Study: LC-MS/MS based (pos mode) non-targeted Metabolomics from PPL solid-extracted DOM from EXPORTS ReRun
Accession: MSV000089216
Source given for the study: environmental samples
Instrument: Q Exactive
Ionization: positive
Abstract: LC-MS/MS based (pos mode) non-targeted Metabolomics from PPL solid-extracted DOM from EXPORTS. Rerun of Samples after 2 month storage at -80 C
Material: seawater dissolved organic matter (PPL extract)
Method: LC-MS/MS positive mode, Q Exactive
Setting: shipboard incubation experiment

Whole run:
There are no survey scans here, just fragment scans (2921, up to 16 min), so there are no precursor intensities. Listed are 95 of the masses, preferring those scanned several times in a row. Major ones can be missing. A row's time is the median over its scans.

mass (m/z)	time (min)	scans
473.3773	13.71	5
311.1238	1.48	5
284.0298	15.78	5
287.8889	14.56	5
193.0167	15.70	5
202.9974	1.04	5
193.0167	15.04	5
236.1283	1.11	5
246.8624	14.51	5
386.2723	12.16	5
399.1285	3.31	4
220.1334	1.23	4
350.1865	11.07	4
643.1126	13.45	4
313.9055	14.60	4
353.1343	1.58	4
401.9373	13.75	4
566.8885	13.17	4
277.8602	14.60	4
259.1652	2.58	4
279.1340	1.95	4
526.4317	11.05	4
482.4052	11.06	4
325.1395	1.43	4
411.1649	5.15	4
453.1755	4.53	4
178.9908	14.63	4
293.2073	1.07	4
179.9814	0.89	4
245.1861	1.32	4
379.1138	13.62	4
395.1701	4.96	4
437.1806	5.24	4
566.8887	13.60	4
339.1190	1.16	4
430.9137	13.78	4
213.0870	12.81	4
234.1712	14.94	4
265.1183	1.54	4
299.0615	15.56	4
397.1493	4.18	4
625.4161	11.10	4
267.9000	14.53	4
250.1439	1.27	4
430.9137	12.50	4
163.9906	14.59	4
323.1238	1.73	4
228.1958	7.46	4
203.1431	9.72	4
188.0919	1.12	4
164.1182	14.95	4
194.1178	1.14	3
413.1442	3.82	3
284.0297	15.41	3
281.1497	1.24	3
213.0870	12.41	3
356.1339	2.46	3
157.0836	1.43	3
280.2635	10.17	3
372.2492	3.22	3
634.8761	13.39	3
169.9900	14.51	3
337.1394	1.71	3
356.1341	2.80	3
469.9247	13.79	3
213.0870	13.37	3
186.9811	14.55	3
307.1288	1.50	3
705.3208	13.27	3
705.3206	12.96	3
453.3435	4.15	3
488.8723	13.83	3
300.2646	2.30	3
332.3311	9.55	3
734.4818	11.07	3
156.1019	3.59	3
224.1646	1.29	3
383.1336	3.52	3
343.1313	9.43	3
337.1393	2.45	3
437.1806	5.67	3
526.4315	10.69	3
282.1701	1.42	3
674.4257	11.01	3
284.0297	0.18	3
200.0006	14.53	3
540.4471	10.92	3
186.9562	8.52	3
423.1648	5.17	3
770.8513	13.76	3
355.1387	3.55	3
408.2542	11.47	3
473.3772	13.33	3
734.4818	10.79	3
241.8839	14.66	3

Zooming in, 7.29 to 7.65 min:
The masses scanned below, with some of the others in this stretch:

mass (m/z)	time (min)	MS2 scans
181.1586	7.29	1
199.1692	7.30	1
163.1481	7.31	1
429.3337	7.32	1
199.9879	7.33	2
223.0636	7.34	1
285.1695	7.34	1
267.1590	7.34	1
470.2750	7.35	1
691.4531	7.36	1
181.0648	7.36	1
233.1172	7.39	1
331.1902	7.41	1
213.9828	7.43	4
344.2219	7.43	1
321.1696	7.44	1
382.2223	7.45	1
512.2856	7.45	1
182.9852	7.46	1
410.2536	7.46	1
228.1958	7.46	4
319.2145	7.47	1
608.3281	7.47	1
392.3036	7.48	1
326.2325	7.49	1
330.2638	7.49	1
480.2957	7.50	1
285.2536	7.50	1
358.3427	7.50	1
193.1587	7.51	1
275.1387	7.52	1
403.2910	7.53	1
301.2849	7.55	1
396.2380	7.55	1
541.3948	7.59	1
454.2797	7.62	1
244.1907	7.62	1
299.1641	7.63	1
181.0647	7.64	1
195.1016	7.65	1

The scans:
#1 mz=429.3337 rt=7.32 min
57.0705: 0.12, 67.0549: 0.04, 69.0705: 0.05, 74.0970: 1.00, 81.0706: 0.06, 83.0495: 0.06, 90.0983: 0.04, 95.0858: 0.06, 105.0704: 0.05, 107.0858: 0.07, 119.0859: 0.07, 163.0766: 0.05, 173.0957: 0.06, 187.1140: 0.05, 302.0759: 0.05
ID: Small ions: 119.0859 C9H11+, 107.0858 C8H11+, 105.0704 C8H9+, 95.0858 C7H11+, 83.0495 C5H7O+, 81.0706 C6H9+, 74.0970 C4H12N+, 57.0705 C4H9+.

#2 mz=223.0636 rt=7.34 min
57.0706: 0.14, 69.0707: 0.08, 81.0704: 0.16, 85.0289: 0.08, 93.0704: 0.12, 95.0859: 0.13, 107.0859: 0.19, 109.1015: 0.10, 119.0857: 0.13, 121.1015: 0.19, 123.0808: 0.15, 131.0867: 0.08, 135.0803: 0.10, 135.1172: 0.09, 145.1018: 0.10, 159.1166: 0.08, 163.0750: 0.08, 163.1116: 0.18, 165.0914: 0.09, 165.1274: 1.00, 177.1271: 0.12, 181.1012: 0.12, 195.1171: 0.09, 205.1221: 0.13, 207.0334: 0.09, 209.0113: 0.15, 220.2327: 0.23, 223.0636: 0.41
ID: Small ions: 119.0857 C9H11+, 107.0859 C8H11+, 95.0859 C7H11+, 93.0704 C7H9+, 85.0289 C4H5O2+, 81.0704 C6H9+.

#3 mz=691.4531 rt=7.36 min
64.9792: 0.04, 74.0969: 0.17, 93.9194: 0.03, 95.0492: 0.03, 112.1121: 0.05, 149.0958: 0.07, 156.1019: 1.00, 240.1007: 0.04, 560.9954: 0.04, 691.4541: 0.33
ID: Small ions: 156.1019 C8H14NO2+, 112.1121 C7H14N+, 74.0969 C4H12N+.

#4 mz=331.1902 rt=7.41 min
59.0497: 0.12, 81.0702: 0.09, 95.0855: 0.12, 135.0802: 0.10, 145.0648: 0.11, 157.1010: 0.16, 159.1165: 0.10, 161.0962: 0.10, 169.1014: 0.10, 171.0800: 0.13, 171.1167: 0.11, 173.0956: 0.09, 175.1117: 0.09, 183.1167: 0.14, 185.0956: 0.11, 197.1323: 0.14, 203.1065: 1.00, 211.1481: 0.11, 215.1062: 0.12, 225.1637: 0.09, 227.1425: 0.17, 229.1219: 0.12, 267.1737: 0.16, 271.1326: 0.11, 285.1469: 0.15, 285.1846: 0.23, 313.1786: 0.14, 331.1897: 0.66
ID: Likely 15-Hydroxy-7-oxodehydroabietic acid, CC(C)(O)c1ccc2c(c1)C(=O)CC1C(C)(C(=O)O)CCCC21C (C20H26O4, [M+H]+). Estimated probability 0.75.
Possible structures for C20H26O4 [M+H]+ (probability): 15-Hydroxy-7-oxodehydroabietic acid, CC(C)(O)c1ccc2c(c1)C(=O)CC1C(C)(C(=O)O)CCCC21C 75%; something else 25%
Peaks: 59.0497 = C3H7O+; 81.0702 = C6H9+; 95.0855 = C7H11+; 135.0802 = C9H11O+; 145.0648 = C10H9O+; 157.1010 = C12H13+; 159.1165 = C12H15+; 161.0962 = C11H13O+; 169.1014 = C13H13+; 171.0800 = C12H11O+; 171.1167 = C13H15+; 175.1117 = C12H15O+; 183.1167 = C14H15+; 197.1323 = C15H17+; 203.1065 = C13H15O2+; 211.1481 = C16H19+; 225.1637 = C17H21+; 229.1219 = C15H17O2+; 331.1897 = C20H27O4+ (precursor)

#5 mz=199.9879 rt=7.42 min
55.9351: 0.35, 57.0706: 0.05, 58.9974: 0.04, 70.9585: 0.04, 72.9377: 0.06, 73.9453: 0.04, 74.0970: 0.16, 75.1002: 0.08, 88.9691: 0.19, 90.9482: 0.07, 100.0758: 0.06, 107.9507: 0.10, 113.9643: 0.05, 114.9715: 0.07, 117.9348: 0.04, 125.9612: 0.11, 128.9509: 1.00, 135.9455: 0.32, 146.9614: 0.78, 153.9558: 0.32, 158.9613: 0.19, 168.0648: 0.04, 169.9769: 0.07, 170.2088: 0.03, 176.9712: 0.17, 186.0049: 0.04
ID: Likely inorganic or metal-containing ion. Estimated probability 0.80.

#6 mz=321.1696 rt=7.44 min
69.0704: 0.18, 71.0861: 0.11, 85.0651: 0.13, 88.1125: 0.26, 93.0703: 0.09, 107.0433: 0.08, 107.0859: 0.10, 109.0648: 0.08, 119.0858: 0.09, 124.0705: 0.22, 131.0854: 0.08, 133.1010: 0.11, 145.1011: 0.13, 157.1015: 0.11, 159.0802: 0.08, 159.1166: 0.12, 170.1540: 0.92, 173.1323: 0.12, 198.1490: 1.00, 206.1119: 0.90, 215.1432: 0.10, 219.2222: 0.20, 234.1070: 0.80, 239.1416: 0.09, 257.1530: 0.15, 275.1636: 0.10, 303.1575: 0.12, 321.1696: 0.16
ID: Tentative composition C18H25O5+. This spectrum alone may not be enough to confirm it. Much of the strong signal is not assigned to this ion.

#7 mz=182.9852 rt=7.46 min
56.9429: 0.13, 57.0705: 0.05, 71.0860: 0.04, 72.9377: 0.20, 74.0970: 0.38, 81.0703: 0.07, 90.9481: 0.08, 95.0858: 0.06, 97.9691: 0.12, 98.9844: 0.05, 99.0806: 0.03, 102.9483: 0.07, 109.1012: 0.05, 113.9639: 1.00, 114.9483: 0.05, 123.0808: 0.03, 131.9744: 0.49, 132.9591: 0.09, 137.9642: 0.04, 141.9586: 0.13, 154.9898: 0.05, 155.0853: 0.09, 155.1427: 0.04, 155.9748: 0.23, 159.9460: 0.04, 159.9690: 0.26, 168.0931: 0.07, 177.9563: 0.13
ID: Likely inorganic or metal-containing ion. Estimated probability 0.80.

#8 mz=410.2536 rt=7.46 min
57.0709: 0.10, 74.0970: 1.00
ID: Ion formula C22H36NO6+; adduct and structure open. A better scan would help confirm this. Estimated probability 0.94.
Peaks: 57.0709 = C4H9+; 74.0970 = C4H12N+

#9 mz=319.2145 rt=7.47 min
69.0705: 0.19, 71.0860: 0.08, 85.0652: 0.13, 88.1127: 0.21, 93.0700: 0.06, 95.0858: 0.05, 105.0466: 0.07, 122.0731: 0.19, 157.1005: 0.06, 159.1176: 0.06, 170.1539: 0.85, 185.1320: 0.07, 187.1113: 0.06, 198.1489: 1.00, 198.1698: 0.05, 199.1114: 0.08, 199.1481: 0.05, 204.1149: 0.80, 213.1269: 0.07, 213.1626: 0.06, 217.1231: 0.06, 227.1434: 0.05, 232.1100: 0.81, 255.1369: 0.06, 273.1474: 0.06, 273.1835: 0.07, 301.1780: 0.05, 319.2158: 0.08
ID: Small ions: 170.1539 C10H20NO+, 159.1176 C12H15+, 95.0858 C7H11+, 93.0700 C7H9+, 88.1127 C5H14N+, 85.0652 C5H9O+, 71.0860 C5H11+, 69.0705 C5H9+.

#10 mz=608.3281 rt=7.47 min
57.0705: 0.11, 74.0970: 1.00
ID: Small ions: 74.0970 C4H12N+, 57.0705 C4H9+. Ranked ion formulas (unconfirmed): C28H50NO13+, score 0.68.

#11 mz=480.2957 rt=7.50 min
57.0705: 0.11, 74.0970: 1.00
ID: Tentative composition C26H42NO7+. This ion alone may not settle the call. Estimated probability 0.72.
Peaks: 57.0705 = C4H9+; 74.0970 = C4H12N+

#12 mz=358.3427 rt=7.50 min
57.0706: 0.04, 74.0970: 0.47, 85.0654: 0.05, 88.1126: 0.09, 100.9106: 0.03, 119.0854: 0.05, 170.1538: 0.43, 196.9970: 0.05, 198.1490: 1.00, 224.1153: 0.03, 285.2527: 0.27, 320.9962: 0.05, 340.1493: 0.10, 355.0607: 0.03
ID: Small ions: 88.1126 C5H14N+, 74.0970 C4H12N+.

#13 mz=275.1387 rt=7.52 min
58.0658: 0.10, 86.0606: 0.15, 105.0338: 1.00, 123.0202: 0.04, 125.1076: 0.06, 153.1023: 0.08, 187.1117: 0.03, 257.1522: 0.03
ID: Likely formula C15H18N2O3 ([M+H]+, ion C15H19N2O3+). This ion alone may not settle the call. Estimated probability 0.70.
Peaks: 58.0658 = C3H8N+; 86.0606 = C4H8NO+; 105.0338 = C7H5O+; 125.1076 = C7H13N2+; 153.1023 = C8H13N2O+

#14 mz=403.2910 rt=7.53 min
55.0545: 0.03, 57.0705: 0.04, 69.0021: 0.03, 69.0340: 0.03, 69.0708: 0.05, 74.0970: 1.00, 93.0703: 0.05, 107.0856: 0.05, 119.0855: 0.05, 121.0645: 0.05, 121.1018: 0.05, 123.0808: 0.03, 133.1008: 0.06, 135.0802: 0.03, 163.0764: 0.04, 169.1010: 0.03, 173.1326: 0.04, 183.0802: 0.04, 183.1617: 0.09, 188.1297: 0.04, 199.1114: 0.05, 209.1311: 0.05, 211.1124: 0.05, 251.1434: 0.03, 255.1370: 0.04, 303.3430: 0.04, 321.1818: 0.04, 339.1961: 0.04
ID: Small ions: 121.1018 C9H13+, 93.0703 C7H9+, 74.0970 C4H12N+.

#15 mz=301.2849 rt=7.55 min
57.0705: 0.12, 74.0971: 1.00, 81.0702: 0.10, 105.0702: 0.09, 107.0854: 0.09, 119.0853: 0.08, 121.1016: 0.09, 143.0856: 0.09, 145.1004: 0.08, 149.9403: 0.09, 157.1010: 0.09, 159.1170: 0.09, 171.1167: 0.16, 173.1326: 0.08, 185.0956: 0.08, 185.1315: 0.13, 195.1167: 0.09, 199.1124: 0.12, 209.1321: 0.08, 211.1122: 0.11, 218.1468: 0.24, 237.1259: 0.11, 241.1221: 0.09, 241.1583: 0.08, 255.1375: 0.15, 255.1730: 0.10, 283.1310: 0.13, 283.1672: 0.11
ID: Tentative composition C17H37N2O2+. A better scan would help confirm this.

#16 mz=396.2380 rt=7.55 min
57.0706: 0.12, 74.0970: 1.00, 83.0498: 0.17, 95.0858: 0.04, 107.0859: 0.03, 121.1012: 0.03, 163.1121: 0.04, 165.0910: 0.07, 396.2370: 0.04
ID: Tentative composition C21H34NO6+. Estimated probability 0.75.
Peaks: 57.0706 = C4H9+; 74.0970 = C4H12N+; 83.0498 = C5H7O+; 95.0858 = C7H11+; 163.1121 = C11H15O+; 165.0910 = C10H13O2+; 396.2370 = C21H34NO6+ (precursor)

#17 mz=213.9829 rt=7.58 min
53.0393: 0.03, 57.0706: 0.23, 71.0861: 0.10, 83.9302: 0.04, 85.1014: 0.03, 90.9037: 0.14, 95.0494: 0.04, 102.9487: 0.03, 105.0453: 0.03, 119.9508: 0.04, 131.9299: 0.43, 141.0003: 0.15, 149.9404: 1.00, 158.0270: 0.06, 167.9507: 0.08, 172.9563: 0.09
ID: Likely inorganic or metal-containing ion. A better scan would help confirm this. Estimated probability 0.78.

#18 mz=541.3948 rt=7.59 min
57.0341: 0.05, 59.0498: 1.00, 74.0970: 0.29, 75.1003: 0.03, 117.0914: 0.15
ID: Likely PPG (9), CC(O)COC(C)COC(C)COC(C)COC(C)COC(C)COC(C)COC(C)COC(C)CO (C27H56O10, [M+H]+). Estimated probability 0.72.
Possible structures for C27H56O10 [M+H]+ (probability): PPG (9), CC(O)COC(C)COC(C)COC(C)COC(C)COC(C)COC(C)COC(C)COC(C)CO 72%; something else 28%
Peaks: 57.0341 = C3H5O+; 59.0498 = C3H7O+; 117.0914 = C6H13O2+

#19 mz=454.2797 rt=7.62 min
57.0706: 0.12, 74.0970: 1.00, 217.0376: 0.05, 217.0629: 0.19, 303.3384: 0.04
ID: Tentative composition C24H40NO7+. This ion alone may not settle the call. Estimated probability 0.68.
Peaks: 57.0706 = C4H9+; 74.0970 = C4H12N+

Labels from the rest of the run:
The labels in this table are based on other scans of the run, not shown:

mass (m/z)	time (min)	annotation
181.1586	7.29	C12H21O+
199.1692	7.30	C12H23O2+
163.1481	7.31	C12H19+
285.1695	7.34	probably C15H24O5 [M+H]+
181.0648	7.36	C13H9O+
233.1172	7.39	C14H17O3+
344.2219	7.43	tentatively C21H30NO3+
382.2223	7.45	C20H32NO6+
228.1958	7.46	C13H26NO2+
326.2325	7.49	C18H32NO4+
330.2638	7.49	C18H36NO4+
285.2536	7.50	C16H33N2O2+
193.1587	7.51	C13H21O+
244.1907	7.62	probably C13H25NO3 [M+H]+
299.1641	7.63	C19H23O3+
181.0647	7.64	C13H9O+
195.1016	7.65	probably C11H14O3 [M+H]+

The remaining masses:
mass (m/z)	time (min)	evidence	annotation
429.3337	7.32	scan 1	unassigned
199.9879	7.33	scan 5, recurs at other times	probably an inorganic or metal-containing ion (perhaps background, or a peak's tail)
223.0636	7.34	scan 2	unassigned
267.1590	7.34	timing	probably [M+H-H2O]+ of the molecule that gives 285.1695 (C15H24O5)
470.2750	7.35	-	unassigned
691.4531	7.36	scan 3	unassigned
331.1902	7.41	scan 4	likely 15-Hydroxy-7-oxodehydroabietic acid, C20H26O4 [M+H]+
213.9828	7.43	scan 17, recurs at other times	probably an inorganic or metal-containing ion (perhaps background, or a peak's tail)
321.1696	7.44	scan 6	tentatively C18H25O5+ (the spectrum may be mixed)
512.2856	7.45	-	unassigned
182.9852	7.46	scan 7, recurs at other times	probably an inorganic or metal-containing ion (perhaps background, or a peak's tail)
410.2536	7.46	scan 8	probably C22H36NO6+
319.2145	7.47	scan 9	unassigned
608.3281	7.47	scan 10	unassigned
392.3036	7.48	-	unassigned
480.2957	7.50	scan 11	tentatively C26H42NO7+
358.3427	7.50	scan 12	unassigned
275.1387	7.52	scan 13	probably C15H18N2O3 [M+H]+
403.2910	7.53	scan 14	unassigned
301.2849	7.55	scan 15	tentatively C17H37N2O2+
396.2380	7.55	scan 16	tentatively C21H34NO6+
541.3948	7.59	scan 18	likely PPG (9), C27H56O10 [M+H]+, usually a lab contaminant
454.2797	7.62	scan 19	tentatively C24H40NO7+

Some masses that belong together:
- At 7.34 min, 2 masses probably come from one molecule, C15H24O5: 285.1695 [M+H]+ and 267.1590 [M+H-H2O]+.